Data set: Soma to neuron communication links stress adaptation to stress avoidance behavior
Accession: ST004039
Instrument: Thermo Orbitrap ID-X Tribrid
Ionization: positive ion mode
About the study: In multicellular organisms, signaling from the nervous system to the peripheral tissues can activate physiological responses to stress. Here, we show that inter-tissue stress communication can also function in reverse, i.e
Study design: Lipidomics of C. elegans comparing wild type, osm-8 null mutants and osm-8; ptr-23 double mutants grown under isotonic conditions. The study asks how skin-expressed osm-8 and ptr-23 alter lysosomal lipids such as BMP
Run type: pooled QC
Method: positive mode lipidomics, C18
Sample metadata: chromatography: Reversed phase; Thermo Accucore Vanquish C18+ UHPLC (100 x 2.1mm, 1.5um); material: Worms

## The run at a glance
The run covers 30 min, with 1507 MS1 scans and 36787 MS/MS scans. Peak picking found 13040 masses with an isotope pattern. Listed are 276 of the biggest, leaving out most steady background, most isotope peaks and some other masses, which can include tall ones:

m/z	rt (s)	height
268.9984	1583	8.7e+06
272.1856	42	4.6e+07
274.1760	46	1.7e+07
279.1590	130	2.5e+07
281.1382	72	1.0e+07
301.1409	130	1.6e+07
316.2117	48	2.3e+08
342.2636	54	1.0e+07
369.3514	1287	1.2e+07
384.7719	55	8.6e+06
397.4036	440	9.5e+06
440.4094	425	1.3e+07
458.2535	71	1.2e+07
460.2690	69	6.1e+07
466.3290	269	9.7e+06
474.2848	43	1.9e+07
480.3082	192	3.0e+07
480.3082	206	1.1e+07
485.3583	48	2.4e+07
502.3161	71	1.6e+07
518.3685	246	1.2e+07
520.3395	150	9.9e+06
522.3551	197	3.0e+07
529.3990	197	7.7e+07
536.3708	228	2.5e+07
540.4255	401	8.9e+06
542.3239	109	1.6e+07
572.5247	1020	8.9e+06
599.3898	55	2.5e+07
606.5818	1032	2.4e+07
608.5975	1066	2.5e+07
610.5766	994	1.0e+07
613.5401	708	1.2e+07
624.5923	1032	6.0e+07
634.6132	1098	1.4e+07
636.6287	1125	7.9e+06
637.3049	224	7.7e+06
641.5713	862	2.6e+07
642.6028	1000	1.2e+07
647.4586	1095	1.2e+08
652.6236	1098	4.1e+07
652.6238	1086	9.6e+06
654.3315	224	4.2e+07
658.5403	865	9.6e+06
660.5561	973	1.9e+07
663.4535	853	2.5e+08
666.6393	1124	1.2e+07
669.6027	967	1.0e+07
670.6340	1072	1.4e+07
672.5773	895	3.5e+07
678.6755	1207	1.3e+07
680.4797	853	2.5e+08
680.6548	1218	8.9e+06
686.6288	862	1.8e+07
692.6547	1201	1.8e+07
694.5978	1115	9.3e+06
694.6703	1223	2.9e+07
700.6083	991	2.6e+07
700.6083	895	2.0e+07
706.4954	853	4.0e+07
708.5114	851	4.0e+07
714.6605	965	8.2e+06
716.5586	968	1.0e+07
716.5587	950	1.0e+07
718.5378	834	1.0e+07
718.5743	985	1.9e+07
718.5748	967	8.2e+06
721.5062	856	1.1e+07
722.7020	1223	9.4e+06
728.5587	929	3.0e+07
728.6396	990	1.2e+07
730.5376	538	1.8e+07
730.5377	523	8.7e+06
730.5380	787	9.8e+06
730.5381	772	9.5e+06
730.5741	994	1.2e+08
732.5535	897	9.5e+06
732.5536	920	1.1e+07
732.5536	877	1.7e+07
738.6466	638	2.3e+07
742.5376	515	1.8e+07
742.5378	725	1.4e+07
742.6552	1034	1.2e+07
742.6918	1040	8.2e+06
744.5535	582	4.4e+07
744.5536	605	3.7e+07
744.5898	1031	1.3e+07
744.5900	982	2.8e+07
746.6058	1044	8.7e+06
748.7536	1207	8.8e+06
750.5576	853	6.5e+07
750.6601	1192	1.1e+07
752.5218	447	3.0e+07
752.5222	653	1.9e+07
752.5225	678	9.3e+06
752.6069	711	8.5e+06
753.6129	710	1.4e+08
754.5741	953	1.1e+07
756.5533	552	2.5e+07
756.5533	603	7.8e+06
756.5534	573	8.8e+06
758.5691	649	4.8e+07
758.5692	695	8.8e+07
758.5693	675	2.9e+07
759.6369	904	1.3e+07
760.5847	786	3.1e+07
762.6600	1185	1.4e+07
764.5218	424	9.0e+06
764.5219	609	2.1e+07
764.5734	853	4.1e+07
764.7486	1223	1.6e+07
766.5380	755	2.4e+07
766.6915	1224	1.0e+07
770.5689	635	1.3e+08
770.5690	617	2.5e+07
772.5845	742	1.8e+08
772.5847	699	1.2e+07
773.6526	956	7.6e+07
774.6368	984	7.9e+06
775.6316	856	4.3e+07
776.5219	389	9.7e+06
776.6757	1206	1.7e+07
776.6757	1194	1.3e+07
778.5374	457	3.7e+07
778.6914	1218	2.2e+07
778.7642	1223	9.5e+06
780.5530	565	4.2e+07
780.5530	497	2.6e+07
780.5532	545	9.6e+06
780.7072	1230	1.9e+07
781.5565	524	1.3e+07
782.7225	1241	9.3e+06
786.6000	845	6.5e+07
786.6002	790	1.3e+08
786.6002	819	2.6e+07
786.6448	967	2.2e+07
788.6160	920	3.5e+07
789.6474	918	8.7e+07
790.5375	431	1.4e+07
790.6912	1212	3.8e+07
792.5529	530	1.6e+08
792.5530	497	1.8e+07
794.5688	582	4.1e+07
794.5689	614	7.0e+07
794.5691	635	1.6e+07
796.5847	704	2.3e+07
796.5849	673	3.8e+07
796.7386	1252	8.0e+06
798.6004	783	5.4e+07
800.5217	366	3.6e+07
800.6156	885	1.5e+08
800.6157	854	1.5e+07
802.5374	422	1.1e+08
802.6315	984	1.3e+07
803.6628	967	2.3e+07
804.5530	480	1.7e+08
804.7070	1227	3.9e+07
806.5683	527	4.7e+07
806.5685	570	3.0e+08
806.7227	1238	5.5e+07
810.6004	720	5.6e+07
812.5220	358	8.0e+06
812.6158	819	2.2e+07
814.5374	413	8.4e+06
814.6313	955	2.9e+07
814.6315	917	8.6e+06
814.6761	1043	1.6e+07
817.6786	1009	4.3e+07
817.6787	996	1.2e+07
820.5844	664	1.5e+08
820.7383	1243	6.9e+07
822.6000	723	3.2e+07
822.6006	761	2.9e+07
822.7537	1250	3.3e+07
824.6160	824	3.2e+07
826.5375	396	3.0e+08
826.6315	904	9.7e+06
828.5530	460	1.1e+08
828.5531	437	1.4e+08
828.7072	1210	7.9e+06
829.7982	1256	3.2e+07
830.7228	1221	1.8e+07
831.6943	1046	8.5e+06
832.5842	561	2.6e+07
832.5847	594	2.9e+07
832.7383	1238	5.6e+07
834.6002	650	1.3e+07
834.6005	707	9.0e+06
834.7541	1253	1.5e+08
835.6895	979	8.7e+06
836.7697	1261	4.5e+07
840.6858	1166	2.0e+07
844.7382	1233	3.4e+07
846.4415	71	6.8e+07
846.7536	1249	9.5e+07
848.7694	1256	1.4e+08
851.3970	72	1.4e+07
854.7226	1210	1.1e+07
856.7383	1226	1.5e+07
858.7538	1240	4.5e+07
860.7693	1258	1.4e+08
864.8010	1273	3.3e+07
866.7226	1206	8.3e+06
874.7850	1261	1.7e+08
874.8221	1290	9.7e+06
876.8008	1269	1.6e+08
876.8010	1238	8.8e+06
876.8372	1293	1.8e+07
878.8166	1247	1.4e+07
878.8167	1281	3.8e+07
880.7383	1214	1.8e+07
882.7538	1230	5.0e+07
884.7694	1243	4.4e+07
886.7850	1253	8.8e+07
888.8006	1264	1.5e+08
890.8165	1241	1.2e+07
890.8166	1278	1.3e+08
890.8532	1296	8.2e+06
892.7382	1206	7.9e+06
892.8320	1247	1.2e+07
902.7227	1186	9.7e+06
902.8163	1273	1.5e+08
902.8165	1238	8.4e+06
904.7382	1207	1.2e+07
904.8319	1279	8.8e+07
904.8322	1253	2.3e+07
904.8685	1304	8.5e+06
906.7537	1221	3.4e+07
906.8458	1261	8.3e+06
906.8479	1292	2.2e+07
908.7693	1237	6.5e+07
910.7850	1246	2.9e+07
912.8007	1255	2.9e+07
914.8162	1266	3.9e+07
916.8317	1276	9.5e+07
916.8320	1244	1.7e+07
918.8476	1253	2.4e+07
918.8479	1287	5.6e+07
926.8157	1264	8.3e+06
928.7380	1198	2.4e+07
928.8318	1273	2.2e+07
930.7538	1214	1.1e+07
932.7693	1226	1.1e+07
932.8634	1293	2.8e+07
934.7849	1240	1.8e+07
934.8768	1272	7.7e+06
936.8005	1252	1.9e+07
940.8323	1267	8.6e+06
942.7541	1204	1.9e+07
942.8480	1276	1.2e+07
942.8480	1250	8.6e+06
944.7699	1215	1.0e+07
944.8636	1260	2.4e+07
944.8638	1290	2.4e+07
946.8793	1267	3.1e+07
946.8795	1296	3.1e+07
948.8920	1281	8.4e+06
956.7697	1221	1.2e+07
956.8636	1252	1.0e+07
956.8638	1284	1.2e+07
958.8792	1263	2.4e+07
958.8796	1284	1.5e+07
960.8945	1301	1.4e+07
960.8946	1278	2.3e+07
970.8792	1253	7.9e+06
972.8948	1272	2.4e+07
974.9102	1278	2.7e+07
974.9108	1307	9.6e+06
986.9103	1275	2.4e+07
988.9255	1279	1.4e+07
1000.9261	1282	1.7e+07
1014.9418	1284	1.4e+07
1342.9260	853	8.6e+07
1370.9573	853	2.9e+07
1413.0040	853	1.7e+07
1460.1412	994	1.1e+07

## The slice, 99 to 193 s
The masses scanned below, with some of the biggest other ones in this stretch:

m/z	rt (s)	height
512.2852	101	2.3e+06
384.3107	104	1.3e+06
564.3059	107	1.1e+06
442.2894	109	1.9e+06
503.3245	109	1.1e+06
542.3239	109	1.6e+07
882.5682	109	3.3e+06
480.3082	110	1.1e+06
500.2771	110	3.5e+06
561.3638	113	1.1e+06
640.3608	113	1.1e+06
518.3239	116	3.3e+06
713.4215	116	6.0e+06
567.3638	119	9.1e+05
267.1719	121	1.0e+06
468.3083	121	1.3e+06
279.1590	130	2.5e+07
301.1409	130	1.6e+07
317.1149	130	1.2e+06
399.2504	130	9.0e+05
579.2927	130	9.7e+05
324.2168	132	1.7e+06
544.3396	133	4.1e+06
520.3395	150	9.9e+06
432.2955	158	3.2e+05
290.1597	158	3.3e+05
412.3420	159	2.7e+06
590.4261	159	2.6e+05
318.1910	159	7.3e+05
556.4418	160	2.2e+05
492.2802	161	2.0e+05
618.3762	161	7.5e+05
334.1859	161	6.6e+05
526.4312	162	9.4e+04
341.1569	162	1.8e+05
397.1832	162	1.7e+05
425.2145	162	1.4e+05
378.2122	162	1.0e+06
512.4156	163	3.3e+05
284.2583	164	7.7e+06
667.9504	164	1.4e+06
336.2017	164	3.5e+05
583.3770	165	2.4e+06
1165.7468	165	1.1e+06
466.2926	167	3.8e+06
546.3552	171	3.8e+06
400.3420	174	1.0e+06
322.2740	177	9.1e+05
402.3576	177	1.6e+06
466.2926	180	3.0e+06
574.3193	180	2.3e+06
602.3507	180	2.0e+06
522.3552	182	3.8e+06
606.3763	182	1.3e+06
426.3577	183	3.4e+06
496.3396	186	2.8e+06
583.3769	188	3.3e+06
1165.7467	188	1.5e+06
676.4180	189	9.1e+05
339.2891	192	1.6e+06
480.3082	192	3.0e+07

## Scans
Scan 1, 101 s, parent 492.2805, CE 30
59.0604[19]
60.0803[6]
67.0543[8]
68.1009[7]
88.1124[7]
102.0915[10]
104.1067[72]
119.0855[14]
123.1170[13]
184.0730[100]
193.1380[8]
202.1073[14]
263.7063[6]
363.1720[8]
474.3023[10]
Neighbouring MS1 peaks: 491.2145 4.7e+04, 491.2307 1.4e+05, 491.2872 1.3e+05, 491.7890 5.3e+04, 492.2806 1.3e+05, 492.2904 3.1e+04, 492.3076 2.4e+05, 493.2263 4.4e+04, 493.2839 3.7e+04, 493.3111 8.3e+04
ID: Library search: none. Formula: undetermined. Low-mass fragments fit 123.1170 C9H15+, 119.0855 C9H11+, 104.1067 C5H14NO+, 102.0915 C5H12NO+, 67.0543 C5H7+, 60.0803 C3H10N+, 59.0604 C2H7N2+. Possible markers: 104.1067 (choline). The spectrum may be mixed.

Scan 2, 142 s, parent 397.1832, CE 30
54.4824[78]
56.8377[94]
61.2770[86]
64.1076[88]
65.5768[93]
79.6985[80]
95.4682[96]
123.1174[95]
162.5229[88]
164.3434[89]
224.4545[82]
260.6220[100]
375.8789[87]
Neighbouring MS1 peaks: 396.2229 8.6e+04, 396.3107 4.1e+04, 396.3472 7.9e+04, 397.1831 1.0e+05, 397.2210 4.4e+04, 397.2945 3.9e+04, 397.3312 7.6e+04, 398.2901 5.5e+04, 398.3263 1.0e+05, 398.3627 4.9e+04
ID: Ion formula probably C18H30NaO8+. Another ion of the same compound would help confirm this. Some main peaks are unassigned, so the spectrum may be mixed. The spectrum may be mixed.

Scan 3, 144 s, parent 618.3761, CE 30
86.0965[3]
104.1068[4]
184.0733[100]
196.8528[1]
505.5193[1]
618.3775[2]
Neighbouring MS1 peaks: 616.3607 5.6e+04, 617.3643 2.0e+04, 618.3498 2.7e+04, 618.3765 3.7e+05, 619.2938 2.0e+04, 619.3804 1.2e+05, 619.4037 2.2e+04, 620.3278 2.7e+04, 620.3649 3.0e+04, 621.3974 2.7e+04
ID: Ion formula probably C31H57NO9P+.
Peak formulas, by exact mass: m/z 184.0733 C5H15NO4P+; m/z 618.3775 C31H57NO9P+ (precursor)

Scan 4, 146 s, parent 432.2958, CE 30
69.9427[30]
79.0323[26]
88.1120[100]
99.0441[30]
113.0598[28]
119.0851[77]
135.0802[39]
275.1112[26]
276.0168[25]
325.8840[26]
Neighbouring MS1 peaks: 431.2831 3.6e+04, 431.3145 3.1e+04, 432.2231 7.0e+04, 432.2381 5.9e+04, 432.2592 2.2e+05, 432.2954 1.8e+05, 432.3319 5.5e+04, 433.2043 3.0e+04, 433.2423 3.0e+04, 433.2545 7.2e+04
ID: Ion formula probably C22H42NO7+. This scan alone may not settle the call. The spectrum may be mixed.
Peak formulas, by exact mass: m/z 88.1120 C5H14N+; m/z 99.0441 C5H7O2+; m/z 113.0598 C6H9O2+; m/z 119.0851 C9H11+; m/z 135.0802 C9H11O+; m/z 275.1112 C12H19O7+

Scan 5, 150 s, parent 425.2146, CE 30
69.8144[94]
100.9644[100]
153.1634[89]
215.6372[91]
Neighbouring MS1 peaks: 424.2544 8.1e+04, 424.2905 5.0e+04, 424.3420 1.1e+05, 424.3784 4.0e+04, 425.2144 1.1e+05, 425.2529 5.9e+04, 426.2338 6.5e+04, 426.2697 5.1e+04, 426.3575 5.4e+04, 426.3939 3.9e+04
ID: Ion formula probably C20H34NaO8+. Another ion of the same compound would help confirm this. Some main peaks are unassigned, so the spectrum may be mixed. The spectrum may be mixed.

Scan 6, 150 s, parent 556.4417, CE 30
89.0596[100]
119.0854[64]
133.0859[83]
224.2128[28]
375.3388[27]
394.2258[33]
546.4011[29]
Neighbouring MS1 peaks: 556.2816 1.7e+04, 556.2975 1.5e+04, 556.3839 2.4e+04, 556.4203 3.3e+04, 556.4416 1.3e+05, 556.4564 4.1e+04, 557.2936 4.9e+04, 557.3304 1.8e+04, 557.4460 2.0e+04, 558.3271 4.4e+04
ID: Likely formula C28H58O9 ([M+NH4]+, ion C28H62NO9+). Likely class: Organooxygen compounds.
Peak formulas, by exact mass: m/z 89.0596 C4H9O2+; m/z 119.0854 C9H11+; m/z 133.0859 C6H13O3+
Ranked candidates for C28H58O9 [M+NH4]+: Octaethylene glycol monododecyl ether, CCCCCCCCCCCCOCCOCCOCCOCCOCCOCCOCCOCCO (0.46); CCCCCCOCCOCCOCCOCCOCCOCCOCCOCCOCCCCCC (0.11); CCCCCCCOCCOCCOCCOCCOCCOCCOCCOCCOCCCCC (0.10); other (0.33)

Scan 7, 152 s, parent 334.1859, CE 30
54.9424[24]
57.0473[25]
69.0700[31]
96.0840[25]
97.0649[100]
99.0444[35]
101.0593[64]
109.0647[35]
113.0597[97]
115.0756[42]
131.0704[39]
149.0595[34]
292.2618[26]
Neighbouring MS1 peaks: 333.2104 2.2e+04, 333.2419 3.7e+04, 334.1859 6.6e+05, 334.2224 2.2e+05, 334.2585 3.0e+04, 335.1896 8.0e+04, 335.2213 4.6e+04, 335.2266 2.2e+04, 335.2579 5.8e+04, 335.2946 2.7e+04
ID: The ion is C15H28NO7+.
Peak formulas, by exact mass: m/z 69.0700 C5H9+; m/z 97.0649 C6H9O+; m/z 99.0444 C5H7O2+; m/z 101.0593 C5H9O2+; m/z 109.0647 C7H9O+; m/z 113.0597 C6H9O2+; m/z 115.0756 C6H11O2+; m/z 131.0704 C6H11O3+; m/z 149.0595 C9H9O2+

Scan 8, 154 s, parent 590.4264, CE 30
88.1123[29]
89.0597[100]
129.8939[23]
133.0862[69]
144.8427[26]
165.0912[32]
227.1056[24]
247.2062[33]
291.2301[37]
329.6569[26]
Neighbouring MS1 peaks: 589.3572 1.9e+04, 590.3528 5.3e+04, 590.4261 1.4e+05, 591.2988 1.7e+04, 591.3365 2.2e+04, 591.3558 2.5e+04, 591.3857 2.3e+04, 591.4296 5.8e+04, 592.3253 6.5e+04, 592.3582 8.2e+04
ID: The ion is C31H60NO9+.
Peak formulas, by exact mass: m/z 165.0912 C10H13O2+; m/z 227.1056 C15H15O2+

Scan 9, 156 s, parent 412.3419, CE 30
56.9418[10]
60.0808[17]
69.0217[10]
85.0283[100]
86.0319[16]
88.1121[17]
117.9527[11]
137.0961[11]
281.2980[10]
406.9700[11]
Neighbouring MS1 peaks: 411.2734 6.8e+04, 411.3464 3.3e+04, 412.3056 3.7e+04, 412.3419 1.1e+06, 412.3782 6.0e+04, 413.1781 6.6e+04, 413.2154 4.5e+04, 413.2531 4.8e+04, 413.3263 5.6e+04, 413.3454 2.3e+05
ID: The ion is C24H46NO4+. Likely class: Fatty Acyls.
Peak formulas, by exact mass: m/z 60.0808 C3H10N+; m/z 85.0283 C4H5O2+; m/z 88.1121 C5H14N+; m/z 137.0961 C9H13O+

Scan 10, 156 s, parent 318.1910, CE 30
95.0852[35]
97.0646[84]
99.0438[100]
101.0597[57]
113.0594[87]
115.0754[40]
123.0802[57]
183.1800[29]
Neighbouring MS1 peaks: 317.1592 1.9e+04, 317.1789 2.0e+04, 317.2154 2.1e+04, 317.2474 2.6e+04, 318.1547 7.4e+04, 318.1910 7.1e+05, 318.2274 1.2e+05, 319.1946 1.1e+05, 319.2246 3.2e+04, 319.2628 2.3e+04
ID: Ion formula probably C15H28NO6+.
Peak formulas, by exact mass: m/z 95.0852 C7H11+; m/z 97.0646 C6H9O+; m/z 99.0438 C5H7O2+; m/z 101.0597 C5H9O2+; m/z 113.0594 C6H9O2+; m/z 115.0754 C6H11O2+; m/z 123.0802 C8H11O+

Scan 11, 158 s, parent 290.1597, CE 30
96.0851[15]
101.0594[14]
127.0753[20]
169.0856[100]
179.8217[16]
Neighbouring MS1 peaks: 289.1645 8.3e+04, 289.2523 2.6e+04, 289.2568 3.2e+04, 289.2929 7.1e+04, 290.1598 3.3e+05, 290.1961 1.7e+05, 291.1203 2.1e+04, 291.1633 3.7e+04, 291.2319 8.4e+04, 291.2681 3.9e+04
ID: The ion is C13H24NO6+.
Peak formulas, by exact mass: m/z 101.0594 C5H9O2+; m/z 127.0753 C7H11O2+; m/z 169.0856 C9H13O3+
Ranked candidates for C13H23NO6 [M+H]+: diethyl 2-[(2S)-4-methyl-1-nitropentan-2-yl]propanedioate, CCOC(=O)C(C(=O)OCC)C(CC(C)C)C[N+](=O)[O-] (0.26); other (0.74)

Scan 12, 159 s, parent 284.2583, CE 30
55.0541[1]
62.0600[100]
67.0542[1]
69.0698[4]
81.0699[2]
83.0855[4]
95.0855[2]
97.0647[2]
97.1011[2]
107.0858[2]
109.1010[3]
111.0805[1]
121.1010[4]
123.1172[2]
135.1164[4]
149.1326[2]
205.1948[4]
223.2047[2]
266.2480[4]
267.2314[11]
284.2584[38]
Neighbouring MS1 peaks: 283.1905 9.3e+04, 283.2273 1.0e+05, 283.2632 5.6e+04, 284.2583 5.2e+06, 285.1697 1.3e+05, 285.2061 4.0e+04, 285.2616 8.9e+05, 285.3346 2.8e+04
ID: Lipid: NAE 15:1 (C17H33NO2, [M+H]+).
Peak formulas, by exact mass: m/z 62.0600 C2H8NO+; m/z 121.1010 C9H13+; m/z 205.1948 C15H25+; m/z 267.2314 C17H31O2+; m/z 284.2584 C17H34NO2+ (precursor)

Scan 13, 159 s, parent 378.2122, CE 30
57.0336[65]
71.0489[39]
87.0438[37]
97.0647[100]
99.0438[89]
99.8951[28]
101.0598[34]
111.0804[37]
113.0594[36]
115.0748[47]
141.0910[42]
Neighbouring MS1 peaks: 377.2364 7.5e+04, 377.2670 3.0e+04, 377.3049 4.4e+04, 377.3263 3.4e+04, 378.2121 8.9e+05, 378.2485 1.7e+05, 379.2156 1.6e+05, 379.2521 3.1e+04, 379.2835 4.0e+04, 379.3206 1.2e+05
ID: Likely formula C17H28O8 ([M+NH4]+, ion C17H32NO8+).
Peak formulas, by exact mass: m/z 57.0336 C3H5O+; m/z 71.0489 C4H7O+; m/z 87.0438 C4H7O2+; m/z 97.0647 C6H9O+; m/z 99.0438 C5H7O2+; m/z 101.0598 C5H9O2+; m/z 111.0804 C7H11O+; m/z 113.0594 C6H9O2+; m/z 115.0748 C6H11O2+; m/z 141.0910 C8H13O2+
Ranked candidates for C17H28O8 [M+NH4]+: C(OCC(COCC1CO1)(COCC1CO1)COCC1CO1)C1CO1 (0.28); CCC(=O)OCC(COC(=O)CC)(COC(=O)CC)COC(=O)CC (0.05); other (0.67)

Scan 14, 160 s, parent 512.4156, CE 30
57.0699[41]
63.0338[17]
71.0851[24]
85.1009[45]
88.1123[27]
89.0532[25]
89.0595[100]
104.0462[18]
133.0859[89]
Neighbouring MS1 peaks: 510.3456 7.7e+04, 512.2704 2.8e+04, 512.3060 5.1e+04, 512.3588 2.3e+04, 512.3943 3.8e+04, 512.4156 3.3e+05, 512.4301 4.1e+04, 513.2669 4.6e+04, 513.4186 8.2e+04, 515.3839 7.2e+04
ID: The ion is C26H58NO8+.
Peak formulas, by exact mass: m/z 57.0699 C4H9+; m/z 71.0851 C5H11+; m/z 85.1009 C6H13+; m/z 89.0595 C4H9O2+; m/z 133.0859 C6H13O3+

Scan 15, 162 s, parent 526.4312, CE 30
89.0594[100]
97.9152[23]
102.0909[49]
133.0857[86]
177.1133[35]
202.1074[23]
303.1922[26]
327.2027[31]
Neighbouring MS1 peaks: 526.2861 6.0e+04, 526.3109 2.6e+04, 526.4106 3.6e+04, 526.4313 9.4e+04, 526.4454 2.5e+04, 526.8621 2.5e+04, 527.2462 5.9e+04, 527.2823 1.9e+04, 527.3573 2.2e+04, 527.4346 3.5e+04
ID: The ion is C27H60NO8+. Likely class: Organooxygen compounds.
Peak formulas, by exact mass: m/z 202.1074 C9H16NO4+

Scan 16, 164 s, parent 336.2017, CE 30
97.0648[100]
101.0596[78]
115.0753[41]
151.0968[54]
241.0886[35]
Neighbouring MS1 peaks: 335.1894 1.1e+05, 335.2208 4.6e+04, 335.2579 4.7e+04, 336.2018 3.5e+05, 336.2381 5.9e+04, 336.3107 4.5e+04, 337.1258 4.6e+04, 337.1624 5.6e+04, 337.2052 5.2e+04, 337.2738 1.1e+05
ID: The ion is C15H30NO7+.
Peak formulas, by exact mass: m/z 97.0648 C6H9O+; m/z 101.0596 C5H9O2+; m/z 115.0753 C6H11O2+; m/z 151.0968 C6H15O4+

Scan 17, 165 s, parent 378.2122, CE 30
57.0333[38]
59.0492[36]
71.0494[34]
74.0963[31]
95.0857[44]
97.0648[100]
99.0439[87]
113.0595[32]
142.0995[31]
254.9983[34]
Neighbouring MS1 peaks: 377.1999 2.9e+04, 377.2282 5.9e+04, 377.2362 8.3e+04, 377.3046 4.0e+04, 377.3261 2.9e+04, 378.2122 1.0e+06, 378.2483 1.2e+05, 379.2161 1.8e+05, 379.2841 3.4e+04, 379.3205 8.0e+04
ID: The ion is C17H32NO8+. This scan alone may not settle the call.
Peak formulas, by exact mass: m/z 57.0333 C3H5O+; m/z 59.0492 C3H7O+; m/z 71.0494 C4H7O+; m/z 95.0857 C7H11+; m/z 97.0648 C6H9O+; m/z 99.0439 C5H7O2+; m/z 113.0595 C6H9O2+

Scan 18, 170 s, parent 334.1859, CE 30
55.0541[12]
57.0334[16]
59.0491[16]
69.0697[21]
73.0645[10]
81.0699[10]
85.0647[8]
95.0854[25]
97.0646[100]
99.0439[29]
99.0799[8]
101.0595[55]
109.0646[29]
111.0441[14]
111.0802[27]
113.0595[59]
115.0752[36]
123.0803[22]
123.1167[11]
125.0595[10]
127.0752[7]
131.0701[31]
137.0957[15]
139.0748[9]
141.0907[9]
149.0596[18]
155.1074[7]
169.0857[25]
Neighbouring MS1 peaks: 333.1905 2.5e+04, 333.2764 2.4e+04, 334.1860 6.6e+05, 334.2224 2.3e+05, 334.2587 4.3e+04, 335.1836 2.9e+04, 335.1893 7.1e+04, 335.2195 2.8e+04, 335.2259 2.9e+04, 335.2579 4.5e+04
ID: Likely formula C15H24O7 ([M+NH4]+, ion C15H28NO7+).
Peak formulas, by exact mass: m/z 55.0541 C4H7+; m/z 57.0334 C3H5O+; m/z 59.0491 C3H7O+; m/z 69.0697 C5H9+; m/z 73.0645 C4H9O+; m/z 81.0699 C6H9+; m/z 85.0647 C5H9O+; m/z 95.0854 C7H11+; m/z 97.0646 C6H9O+; m/z 99.0439 C5H7O2+; m/z 99.0799 C6H11O+; m/z 101.0595 C5H9O2+; m/z 109.0646 C7H9O+; m/z 111.0441 C6H7O2+; m/z 111.0802 C7H11O+; m/z 113.0595 C6H9O2+; m/z 115.0752 C6H11O2+; m/z 123.0803 C8H11O+; m/z 123.1167 C9H15+; m/z 125.0595 C7H9O2+; m/z 127.0752 C7H11O2+; m/z 131.0701 C6H11O3+; m/z 137.0957 C9H13O+; m/z 139.0748 C8H11O2+; m/z 141.0907 C8H13O2+; m/z 149.0596 C9H9O2+; m/z 169.0857 C9H13O3+

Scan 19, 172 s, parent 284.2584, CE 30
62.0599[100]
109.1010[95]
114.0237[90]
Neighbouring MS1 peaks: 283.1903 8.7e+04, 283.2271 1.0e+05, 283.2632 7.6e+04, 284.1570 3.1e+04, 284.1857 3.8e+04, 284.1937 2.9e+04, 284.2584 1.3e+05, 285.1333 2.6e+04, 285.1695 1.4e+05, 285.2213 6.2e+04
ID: The ion is C17H34NO2+.
Peak formulas, by exact mass: m/z 62.0599 C2H8NO+; m/z 109.1010 C8H13+

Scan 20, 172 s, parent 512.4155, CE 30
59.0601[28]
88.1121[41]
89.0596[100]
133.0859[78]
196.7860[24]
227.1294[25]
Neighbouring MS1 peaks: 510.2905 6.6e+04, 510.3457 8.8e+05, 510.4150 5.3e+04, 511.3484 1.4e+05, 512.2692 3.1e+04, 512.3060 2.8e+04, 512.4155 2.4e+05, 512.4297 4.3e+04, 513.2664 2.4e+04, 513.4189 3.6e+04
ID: The ion is C26H58NO8+.
Peak formulas, by exact mass: m/z 89.0596 C4H9O2+; m/z 133.0859 C6H13O3+

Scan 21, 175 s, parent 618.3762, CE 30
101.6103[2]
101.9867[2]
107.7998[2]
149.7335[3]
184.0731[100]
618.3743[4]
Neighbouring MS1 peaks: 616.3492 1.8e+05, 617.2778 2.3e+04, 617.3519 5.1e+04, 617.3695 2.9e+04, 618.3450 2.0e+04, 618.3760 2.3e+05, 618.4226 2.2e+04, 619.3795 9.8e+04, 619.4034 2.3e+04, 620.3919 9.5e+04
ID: Ion formula probably C31H57NO9P+.
Peak formulas, by exact mass: m/z 184.0731 C5H15NO4P+; m/z 618.3743 C31H57NO9P+ (precursor)

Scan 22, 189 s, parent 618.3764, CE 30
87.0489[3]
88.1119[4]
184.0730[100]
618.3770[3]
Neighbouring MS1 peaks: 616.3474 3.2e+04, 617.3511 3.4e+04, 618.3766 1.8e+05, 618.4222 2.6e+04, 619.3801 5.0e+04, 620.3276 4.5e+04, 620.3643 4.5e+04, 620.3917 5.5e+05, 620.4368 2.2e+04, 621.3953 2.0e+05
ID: Ion formula probably C31H57NO9P+. Another ion of the same compound would help confirm this.
Peak formulas, by exact mass: m/z 88.1119 C5H14N+; m/z 184.0730 C5H15NO4P+; m/z 618.3770 C31H57NO9P+ (precursor)

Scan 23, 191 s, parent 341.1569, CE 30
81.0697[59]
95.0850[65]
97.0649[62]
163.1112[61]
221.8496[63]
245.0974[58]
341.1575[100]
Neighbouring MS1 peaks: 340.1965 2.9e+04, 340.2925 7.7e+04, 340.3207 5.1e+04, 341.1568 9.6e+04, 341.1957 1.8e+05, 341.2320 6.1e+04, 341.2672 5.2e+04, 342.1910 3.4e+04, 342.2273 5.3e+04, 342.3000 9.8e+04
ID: The ion is C15H26NaO7+. Another ion of the same compound would help confirm this.
Peak formulas, by exact mass: m/z 81.0697 C6H9+; m/z 95.0850 C7H11+; m/z 97.0649 C6H9O+; m/z 163.1112 C11H15O+; m/z 341.1575 C15H26NaO7+ (precursor)

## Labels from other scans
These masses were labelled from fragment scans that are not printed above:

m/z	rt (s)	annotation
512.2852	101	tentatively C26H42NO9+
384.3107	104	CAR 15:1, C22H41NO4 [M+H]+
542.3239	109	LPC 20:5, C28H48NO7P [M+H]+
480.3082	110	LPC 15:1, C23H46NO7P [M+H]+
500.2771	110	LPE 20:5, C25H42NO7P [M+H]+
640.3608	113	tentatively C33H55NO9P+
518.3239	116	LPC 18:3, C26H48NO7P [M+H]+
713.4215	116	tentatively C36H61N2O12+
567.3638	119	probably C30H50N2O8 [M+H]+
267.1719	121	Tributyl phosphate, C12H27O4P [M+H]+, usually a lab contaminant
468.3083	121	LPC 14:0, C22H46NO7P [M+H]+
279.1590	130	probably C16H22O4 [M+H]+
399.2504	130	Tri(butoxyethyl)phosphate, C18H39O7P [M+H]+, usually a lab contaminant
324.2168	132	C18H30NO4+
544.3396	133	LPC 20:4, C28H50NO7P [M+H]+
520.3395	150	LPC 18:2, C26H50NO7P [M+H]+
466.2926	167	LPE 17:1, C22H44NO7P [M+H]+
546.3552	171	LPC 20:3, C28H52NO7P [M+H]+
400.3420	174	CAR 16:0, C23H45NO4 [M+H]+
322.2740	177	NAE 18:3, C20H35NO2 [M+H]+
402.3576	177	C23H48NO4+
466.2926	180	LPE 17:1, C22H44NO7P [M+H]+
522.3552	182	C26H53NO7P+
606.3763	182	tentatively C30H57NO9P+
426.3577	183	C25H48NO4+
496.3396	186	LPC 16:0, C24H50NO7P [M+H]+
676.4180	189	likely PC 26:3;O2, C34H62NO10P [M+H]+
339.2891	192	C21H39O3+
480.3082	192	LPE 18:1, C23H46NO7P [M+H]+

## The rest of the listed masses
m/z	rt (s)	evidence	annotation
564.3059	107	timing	probably [M+Na]+ of the molecule that gives 542.3239 (LPC 20:5)
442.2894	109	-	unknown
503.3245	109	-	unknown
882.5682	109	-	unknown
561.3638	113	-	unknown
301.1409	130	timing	probably [M+Na]+ of the molecule that gives 279.1590 (C16H22O4)
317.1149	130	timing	probably [M+K]+ of the molecule that gives 279.1590 (C16H22O4)
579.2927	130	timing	probably [2M+Na]+ of the molecule that gives 279.1590 (C16H22O4)
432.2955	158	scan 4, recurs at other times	tentatively C22H42NO7+ (the spectrum may be mixed) (perhaps background, or a peak's tail)
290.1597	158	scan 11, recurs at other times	C13H24NO6+ (perhaps background, or a peak's tail)
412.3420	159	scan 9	C24H46NO4+
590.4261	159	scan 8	C31H60NO9+
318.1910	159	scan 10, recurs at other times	tentatively C15H28NO6+ (perhaps background, or a peak's tail)
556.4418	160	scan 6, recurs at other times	probably C28H58O9 [M+NH4]+ (perhaps background, or a peak's tail)
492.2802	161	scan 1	unknown
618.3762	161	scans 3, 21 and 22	tentatively C31H57NO9P+
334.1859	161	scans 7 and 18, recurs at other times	probably C15H24O7 [M+NH4]+ (perhaps background, or a peak's tail)
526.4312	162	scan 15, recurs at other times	C27H60NO8+ (perhaps background, or a peak's tail)
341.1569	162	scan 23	probably C15H26NaO7+
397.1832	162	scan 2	tentatively C18H30NaO8+ (the spectrum may be mixed)
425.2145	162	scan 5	tentatively C20H34NaO8+ (the spectrum may be mixed)
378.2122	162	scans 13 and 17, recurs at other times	probably C17H28O8 [M+NH4]+ (perhaps background, or a peak's tail)
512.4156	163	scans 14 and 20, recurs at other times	C26H58NO8+ (perhaps background, or a peak's tail)
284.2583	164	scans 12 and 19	NAE 15:1, C17H33NO2 [M+H]+
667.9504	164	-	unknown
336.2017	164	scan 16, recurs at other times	C15H30NO7+ (perhaps background, or a peak's tail)
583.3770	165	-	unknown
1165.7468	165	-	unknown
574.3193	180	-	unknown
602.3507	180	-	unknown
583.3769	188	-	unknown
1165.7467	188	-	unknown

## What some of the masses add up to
- At 109 s, 2 masses probably come from one molecule, LPC 20:5 (C28H48NO7P): 542.3239 [M+H]+ and 564.3059 [M+Na]+.
- At 130 s, 4 masses probably come from one molecule, C16H22O4: 279.1590 [M+H]+, 301.1409 [M+Na]+, 317.1149 [M+K]+ and 579.2927 [2M+Na]+.